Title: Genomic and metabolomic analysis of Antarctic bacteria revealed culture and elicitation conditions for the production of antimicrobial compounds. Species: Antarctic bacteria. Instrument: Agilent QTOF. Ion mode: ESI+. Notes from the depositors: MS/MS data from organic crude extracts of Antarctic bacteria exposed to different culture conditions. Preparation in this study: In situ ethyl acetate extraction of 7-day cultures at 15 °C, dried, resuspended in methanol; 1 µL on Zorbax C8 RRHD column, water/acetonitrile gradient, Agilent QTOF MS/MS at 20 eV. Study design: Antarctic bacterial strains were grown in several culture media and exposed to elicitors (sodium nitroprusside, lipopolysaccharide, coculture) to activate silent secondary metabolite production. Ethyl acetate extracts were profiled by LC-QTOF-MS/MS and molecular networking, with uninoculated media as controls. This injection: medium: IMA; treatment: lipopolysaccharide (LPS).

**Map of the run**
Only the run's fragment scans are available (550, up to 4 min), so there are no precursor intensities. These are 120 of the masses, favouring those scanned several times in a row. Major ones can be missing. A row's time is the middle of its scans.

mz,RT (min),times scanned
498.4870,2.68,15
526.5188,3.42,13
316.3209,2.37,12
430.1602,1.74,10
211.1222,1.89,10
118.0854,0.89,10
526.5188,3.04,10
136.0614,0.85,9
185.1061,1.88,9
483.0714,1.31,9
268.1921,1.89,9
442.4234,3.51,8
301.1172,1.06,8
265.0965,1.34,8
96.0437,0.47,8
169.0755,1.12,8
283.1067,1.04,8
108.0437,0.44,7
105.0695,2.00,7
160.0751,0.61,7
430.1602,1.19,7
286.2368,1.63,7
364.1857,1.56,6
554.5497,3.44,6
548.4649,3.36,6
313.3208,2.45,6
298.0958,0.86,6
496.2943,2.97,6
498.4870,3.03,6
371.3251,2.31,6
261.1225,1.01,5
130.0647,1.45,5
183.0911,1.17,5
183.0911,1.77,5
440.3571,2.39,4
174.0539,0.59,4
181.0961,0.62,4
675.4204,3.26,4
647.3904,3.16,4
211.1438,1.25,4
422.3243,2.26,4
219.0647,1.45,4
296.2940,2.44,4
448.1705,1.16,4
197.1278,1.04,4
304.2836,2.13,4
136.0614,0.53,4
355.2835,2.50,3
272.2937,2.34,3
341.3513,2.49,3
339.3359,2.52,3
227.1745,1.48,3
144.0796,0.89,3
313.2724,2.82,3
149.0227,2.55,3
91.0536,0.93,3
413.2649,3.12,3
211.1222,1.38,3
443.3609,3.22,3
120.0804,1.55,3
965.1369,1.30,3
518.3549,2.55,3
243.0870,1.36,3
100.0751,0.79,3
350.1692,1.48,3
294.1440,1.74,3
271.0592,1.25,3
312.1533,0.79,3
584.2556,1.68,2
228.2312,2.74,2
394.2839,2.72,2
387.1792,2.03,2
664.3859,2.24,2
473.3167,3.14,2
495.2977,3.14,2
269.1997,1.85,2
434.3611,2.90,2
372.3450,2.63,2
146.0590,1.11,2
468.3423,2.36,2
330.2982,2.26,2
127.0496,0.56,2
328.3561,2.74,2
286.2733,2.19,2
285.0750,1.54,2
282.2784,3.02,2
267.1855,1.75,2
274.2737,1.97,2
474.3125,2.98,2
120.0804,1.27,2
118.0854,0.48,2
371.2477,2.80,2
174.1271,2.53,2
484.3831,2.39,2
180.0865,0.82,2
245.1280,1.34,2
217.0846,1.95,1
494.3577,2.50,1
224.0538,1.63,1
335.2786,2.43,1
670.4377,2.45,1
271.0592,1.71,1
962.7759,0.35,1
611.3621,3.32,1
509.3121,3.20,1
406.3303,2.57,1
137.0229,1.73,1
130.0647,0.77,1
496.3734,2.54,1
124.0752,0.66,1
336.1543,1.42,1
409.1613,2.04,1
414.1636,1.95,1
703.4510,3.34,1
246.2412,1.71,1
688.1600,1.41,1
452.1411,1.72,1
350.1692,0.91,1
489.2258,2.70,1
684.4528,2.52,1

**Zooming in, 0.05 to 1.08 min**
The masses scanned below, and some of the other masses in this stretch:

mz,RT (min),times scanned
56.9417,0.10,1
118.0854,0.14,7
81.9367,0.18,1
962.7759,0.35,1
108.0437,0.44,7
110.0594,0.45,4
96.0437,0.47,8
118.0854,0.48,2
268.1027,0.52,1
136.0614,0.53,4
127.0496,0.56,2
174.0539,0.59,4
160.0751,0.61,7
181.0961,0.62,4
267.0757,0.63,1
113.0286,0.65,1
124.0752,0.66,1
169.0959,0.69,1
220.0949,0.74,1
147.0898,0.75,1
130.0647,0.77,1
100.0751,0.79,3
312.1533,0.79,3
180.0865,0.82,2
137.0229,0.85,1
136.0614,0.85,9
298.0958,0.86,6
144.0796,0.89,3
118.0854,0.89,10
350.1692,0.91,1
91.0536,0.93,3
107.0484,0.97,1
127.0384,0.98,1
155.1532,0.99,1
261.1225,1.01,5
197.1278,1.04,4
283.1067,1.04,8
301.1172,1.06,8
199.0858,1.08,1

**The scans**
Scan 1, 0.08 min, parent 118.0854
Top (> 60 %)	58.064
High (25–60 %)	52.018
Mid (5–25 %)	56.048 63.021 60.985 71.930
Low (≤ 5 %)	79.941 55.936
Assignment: Composition C5H12NO2+; not identified further. (p = 0.98).
Assigned peaks: 58.064 = C3H8N+; 56.048 = C3H6N+; 52.018 = C3H2N+

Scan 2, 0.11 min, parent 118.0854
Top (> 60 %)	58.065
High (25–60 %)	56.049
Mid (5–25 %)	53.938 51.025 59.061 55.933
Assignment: Composition C5H12NO2+; not identified further. (p = 0.98).
Assigned peaks: 58.065 = C3H8N+; 56.049 = C3H6N+

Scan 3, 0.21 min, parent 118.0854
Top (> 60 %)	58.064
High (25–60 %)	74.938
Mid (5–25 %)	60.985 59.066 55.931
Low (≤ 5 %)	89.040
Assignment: Composition C5H12NO2+; not identified further. (p = 0.97). Likely class: Carboxylic acids and derivatives.
Assigned peaks: 58.064 = C3H8N+

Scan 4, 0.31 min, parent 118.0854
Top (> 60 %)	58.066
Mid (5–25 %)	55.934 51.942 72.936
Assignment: Composition C5H12NO2+; not identified further. (p = 0.97).
Assigned peaks: 58.066 = C3H8N+

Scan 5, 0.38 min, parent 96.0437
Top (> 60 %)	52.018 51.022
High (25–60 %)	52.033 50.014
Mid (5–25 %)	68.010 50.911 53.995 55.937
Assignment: C5H6NO+; most likely C5H5NO as [M+H]+. No structure assigned. (p = 0.85).
Assigned peaks: 52.018 = C3H2N+; 51.022 = C4H3+
Ranked candidates for C5H5NO [M+H]+: 33% 2-Pyridone, O=c1cccc[nH]1; 6% pyran-4-imine, N=c1ccocc1; 5% 4-Pyridinol, O=c1cc[nH]cc1; 3% 3-hydroxypyridine, Oc1cccnc1; 53% not listed

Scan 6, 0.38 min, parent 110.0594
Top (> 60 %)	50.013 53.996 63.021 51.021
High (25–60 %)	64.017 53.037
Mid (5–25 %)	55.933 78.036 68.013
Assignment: C6H8NO+; most likely C6H7NO as [M+H]+. No structure assigned. (p = 0.92).
Assigned peaks: 68.013 = C3H2NO+; 64.017 = C4H2N+; 63.021 = C5H3+; 53.037 = C4H5+

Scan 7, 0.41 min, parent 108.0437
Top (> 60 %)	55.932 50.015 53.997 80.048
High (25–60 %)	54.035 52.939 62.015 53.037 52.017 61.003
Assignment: C6H6NO+; most likely C6H5NO as [M+H]+. No structure assigned. (p = 0.89).
Assigned peaks: 80.048 = C5H6N+; 54.035 = C3H4N+; 53.997 = C2NO+; 53.037 = C4H5+

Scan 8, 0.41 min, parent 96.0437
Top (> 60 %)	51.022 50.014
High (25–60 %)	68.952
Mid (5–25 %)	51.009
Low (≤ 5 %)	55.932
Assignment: C5H6NO+; most likely C5H5NO as [M+H]+. No structure assigned. (p = 0.96).
Assigned peaks: 51.022 = C4H3+

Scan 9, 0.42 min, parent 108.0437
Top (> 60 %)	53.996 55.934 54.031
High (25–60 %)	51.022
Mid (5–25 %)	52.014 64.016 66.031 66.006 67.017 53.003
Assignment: Composition C6H6NO+; not identified further. A better scan would help confirm this. Some main peaks are unassigned, so the spectrum may be mixed.

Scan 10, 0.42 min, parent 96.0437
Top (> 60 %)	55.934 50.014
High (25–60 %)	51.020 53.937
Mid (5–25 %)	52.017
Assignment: Tentative composition C5H6NO+. Some main peaks are unassigned, so the spectrum may be mixed.

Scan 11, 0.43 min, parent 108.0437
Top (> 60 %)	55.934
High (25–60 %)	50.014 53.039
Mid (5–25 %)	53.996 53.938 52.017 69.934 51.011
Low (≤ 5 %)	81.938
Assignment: C6H6NO+; most likely C6H5NO as [M+H]+. No structure assigned. Some main peaks are unassigned, so the spectrum may be mixed.

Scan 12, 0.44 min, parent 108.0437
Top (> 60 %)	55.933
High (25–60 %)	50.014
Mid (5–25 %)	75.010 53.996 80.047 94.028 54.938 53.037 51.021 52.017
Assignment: C6H6NO+; most likely C6H5NO as [M+H]+. No structure assigned.

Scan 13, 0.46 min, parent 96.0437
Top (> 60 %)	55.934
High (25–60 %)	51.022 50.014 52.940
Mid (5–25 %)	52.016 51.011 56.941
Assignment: Tentative composition C5H6NO+. Some main peaks are unassigned, so the spectrum may be mixed.

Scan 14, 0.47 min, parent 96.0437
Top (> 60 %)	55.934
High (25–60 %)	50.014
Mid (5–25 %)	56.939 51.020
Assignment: Tentative composition C5H6NO+. Some main peaks are unassigned, so the spectrum may be mixed.

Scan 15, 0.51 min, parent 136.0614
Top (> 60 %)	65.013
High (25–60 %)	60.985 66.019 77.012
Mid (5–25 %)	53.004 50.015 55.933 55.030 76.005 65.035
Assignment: Composition C5H6N5+; not identified further. (p = 0.95).
Assigned peaks: 77.012 = C4HN2+; 65.013 = C3HN2+; 55.030 = C2H3N2+

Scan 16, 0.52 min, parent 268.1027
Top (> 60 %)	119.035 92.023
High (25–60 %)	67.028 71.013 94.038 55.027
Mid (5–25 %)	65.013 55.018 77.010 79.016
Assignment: [M+H]+ of C10H13N5O4. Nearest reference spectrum Adenosine, Nc1ncnc2c1ncn2C1OC(CO)C(O)C1O; the fit is partial, so an isomer is as likely.
Assigned peaks: 92.023 = C4H2N3+; 71.013 = C3H3O2+; 67.028 = C3H3N2+; 65.013 = C3HN2+

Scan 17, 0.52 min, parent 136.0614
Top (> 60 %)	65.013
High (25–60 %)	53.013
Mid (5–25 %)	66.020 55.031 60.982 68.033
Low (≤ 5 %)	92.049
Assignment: Composition C5H6N5+; not identified further. (p = 1.00).
Assigned peaks: 65.013 = C3HN2+; 53.013 = C2HN2+

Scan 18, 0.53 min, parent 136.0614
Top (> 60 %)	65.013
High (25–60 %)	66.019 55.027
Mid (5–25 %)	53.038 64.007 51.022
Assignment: Composition C5H6N5+; not identified further. (p = 0.99).
Assigned peaks: 65.013 = C3HN2+

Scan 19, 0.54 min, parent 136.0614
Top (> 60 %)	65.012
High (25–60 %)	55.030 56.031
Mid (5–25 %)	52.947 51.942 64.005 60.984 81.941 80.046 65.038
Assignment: Composition C5H6N5+; not identified further. (p = 0.99).
Assigned peaks: 65.012 = C3HN2+; 55.030 = C2H3N2+

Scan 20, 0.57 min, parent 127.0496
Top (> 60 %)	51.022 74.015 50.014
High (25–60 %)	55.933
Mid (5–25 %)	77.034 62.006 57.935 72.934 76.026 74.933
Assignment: C5H7N2O2+; most likely C5H6N2O2 as [M+H]+. No structure assigned. (p = 0.95).
Assigned peaks: 51.022 = C4H3+

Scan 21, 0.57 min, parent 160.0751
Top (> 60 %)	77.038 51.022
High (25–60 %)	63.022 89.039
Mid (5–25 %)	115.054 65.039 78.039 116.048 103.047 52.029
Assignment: Composition C10H10NO+; not identified further. (p = 1.00).
Assigned peaks: 116.048 = C8H6N+; 115.054 = C9H7+; 89.039 = C7H5+; 77.038 = C6H5+; 65.039 = C5H5+; 63.022 = C5H3+; 51.022 = C4H3+

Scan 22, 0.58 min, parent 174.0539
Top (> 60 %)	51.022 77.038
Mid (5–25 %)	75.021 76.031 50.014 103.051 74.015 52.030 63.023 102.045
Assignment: Composition C10H8NO2+; not identified further. (p = 0.98).
Assigned peaks: 77.038 = C6H5+; 63.023 = C5H3+; 51.022 = C4H3+

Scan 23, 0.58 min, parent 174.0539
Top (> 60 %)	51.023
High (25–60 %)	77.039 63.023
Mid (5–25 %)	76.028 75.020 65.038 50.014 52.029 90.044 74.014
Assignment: Composition C10H8NO2+; not identified further. (p = 0.98).
Assigned peaks: 77.039 = C6H5+; 65.038 = C5H5+; 63.023 = C5H3+; 51.023 = C4H3+

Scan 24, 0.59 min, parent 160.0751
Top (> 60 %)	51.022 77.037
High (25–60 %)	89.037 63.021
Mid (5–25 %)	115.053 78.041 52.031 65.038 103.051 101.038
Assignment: Composition C10H10NO+; not identified further. (p = 1.00).
Assigned peaks: 115.053 = C9H7+; 101.038 = C8H5+; 89.037 = C7H5+; 77.037 = C6H5+; 65.038 = C5H5+; 63.021 = C5H3+; 51.022 = C4H3+

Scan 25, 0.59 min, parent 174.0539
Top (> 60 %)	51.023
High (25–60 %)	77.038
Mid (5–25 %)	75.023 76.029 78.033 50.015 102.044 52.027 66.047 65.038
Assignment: Composition C10H8NO2+; not identified further. (p = 0.98).
Assigned peaks: 78.033 = C5H4N+; 77.038 = C6H5+; 65.038 = C5H5+; 51.023 = C4H3+

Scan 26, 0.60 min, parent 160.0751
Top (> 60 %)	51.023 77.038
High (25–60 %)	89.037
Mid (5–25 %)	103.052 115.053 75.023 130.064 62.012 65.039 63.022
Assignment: Composition C10H10NO+; not identified further. (p = 1.00).
Assigned peaks: 130.064 = C9H8N+; 115.053 = C9H7+; 89.037 = C7H5+; 77.038 = C6H5+; 65.039 = C5H5+; 63.022 = C5H3+; 51.023 = C4H3+

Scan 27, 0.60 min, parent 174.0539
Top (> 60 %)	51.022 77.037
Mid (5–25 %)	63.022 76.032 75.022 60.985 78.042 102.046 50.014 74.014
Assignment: Composition C10H8NO2+; not identified further. (p = 0.98).
Assigned peaks: 77.037 = C6H5+; 63.022 = C5H3+; 51.022 = C4H3+

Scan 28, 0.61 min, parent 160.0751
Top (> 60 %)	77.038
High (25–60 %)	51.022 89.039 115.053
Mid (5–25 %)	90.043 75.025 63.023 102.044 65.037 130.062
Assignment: Composition C10H10NO+; not identified further. (p = 1.00).
Assigned peaks: 115.053 = C9H7+; 89.039 = C7H5+; 77.038 = C6H5+; 63.023 = C5H3+; 51.022 = C4H3+

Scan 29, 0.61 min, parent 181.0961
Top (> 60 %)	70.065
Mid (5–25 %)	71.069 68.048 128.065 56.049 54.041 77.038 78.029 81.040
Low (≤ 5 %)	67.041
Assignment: Composition C9H13N2O2+; not identified further. (p = 0.99).
Assigned peaks: 77.038 = C6H5+; 70.065 = C4H8N+; 68.048 = C4H6N+; 56.049 = C3H6N+

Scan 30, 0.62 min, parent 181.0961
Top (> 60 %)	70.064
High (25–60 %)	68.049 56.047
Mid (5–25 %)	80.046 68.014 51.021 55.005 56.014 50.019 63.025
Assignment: Composition C9H13N2O2+; not identified further. (p = 1.00).
Assigned peaks: 70.064 = C4H8N+; 68.049 = C4H6N+; 68.014 = C3H2NO+; 56.014 = C2H2NO+

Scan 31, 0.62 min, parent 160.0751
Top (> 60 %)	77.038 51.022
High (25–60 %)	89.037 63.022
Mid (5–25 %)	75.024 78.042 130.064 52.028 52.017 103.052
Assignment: C10H10NO+; most likely C10H9NO as [M+H]+. No structure assigned. (p = 0.95).
Assigned peaks: 130.064 = C9H8N+; 89.037 = C7H5+; 77.038 = C6H5+; 63.022 = C5H3+; 52.017 = C3H2N+; 51.022 = C4H3+

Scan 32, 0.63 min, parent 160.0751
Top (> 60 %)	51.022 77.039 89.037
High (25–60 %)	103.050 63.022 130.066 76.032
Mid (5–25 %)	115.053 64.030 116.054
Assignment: C10H10NO+; most likely C10H9NO as [M+H]+. No structure assigned. (p = 0.95).
Assigned peaks: 130.066 = C9H8N+; 115.053 = C9H7+; 89.037 = C7H5+; 77.039 = C6H5+; 63.022 = C5H3+; 51.022 = C4H3+

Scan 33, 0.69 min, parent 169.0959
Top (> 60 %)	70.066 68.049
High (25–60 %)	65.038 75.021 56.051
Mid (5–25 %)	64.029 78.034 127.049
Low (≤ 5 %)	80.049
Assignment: C8H13N2O2+; most likely C8H12N2O2 as [M+H]+. No structure assigned. (p = 0.94).
Assigned peaks: 127.049 = C5H7N2O2+; 80.049 = C5H6N+; 78.034 = C5H4N+; 70.066 = C4H8N+; 68.049 = C4H6N+; 65.038 = C5H5+

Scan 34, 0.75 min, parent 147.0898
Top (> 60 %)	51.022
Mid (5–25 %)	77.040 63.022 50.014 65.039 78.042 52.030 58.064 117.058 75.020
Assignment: C9H11N2+; most likely C9H10N2 as [M+H]+. No structure assigned. (p = 0.78).
Assigned peaks: 77.040 = C6H5+; 65.039 = C5H5+; 63.022 = C5H3+; 58.064 = C3H8N+; 51.022 = C4H3+
Ranked candidates for C9H10N2 [M+H]+: 50% Dimethylbenzimidazole, Cc1cc2nc[nH]c2cc1C; 6% 1,3-Dimethylpyrrolo[1,2-a]pyrazine, Cc1cn2cccc2c(C)n1; 5% 3,4-Dimethylpyrrolo[1,2-a]pyrazine, Cc1ncc2cccn2c1C; 39% not listed

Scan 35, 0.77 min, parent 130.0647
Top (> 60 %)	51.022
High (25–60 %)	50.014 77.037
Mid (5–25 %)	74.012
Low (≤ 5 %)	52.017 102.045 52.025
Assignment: [M+H]+ of Quinoline (C9H7N); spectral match. c1ccc2ncccc2c1.
Assigned peaks: 77.037 = C6H5+ phenyl; 51.022 = C4H3+

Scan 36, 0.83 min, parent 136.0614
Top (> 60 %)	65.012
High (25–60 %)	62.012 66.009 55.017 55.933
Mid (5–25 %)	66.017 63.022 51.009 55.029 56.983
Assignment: Composition C5H6N5+; not identified further. (p = 1.00).
Assigned peaks: 65.012 = C3HN2+; 55.029 = C2H3N2+

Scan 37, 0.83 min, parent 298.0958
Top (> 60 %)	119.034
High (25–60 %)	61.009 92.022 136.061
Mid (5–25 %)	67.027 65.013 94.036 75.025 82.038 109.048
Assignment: Level 3: C11H15N5O3S | [M+H]+ | 5'-methylthioadenosine or isomer | CSCC1OC(n2cnc3c(N)ncnc32)C(O)C1O.
Assigned peaks: 136.061 = C5H6N5+; 119.034 = C5H3N4+; 75.025 = C3H7S+; 67.027 = C3H3N2+; 65.013 = C3HN2+; 61.009 = C2H5S+

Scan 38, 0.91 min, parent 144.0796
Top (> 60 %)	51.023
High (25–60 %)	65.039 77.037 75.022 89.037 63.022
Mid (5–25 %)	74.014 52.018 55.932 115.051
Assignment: Composition C10H10N+; not identified further. (p = 1.00). Likely class: Quinolines and derivatives.
Assigned peaks: 89.037 = C7H5+; 77.037 = C6H5+; 65.039 = C5H5+; 63.022 = C5H3+; 52.018 = C3H2N+; 51.023 = C4H3+

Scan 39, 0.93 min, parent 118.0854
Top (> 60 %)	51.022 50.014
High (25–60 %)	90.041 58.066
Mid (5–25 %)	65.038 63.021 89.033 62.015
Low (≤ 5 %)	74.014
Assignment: Composition C5H12NO2+; not identified further. (p = 0.96).
Assigned peaks: 65.038 = C5H5+; 58.066 = C3H8N+; 51.022 = C4H3+

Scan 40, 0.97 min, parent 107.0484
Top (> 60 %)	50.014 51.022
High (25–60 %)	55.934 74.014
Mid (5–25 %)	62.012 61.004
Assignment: Composition C7H7O+; not identified further. (p = 0.99).
Assigned peaks: 51.022 = C4H3+

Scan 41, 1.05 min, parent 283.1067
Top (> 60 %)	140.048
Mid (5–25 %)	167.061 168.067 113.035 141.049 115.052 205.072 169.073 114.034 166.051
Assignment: C16H15N2O3+; most likely C16H14N2O3 as [M+H]+. No structure assigned. (p = 0.94).
Assigned peaks: 168.067 = C8H10NO3+; 167.061 = C11H7N2+; 166.051 = C8H8NO3+; 140.048 = C10H6N+; 115.052 = C9H7+; 113.035 = C4H5N2O2+
Ranked candidates for C16H14N2O3 [M+H]+: 6% COC(=O)CCC(=O)c1nccc2c1[nH]c1ccccc12 (in silico); 4% O=C(O)CCCC(=O)c1nccc2c1[nH]c1ccccc12 (in silico); 90% not listed

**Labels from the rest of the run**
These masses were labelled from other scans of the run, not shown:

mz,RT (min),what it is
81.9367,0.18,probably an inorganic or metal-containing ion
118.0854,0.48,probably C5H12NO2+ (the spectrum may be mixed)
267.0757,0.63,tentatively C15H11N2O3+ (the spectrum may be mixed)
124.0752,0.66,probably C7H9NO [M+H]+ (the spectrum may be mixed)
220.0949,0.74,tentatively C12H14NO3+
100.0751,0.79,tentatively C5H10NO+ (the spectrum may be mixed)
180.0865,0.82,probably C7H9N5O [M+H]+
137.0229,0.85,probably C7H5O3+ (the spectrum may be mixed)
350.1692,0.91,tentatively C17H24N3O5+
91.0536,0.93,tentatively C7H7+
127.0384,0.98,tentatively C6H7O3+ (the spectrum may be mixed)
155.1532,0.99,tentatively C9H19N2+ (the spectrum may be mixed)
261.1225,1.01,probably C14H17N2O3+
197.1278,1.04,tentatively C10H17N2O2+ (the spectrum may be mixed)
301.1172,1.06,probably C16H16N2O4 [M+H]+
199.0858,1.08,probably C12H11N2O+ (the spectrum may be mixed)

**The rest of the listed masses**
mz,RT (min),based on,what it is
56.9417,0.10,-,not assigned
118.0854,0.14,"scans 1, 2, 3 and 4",C5H12NO2+
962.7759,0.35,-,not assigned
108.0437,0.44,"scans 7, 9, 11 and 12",probably C6H5NO [M+H]+
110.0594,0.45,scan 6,probably C6H7NO [M+H]+
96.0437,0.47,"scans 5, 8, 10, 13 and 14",probably C5H5NO [M+H]+
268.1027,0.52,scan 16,"tentatively Adenosine or an isomer, C10H13N5O4 [M+H]+"
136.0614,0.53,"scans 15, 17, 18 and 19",C5H6N5+
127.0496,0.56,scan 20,probably C5H6N2O2 [M+H]+
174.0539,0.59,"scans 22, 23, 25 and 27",C10H8NO2+
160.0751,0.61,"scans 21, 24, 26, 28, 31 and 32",probably C10H9NO [M+H]+
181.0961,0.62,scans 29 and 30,C9H13N2O2+
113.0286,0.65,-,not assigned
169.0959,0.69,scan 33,probably C8H12N2O2 [M+H]+
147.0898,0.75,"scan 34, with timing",probably [M+NH4]+ of the molecule that gives 130.0647 (putatively Quinoline)
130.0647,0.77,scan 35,"putatively Quinoline, C9H7N [M+H]+"
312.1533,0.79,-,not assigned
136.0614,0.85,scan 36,C5H6N5+
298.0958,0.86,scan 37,"tentatively 5'-methylthioadenosine or an isomer, C11H15N5O3S [M+H]+"
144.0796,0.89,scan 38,C10H10N+
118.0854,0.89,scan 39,C5H12NO2+
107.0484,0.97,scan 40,C7H7O+
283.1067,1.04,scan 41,probably C16H14N2O3 [M+H]+

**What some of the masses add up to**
- At 0.77 min, 2 masses probably come from one molecule, putatively Quinoline (C9H7N): 130.0647 [M+H]+ and 147.0898 [M+NH4]+.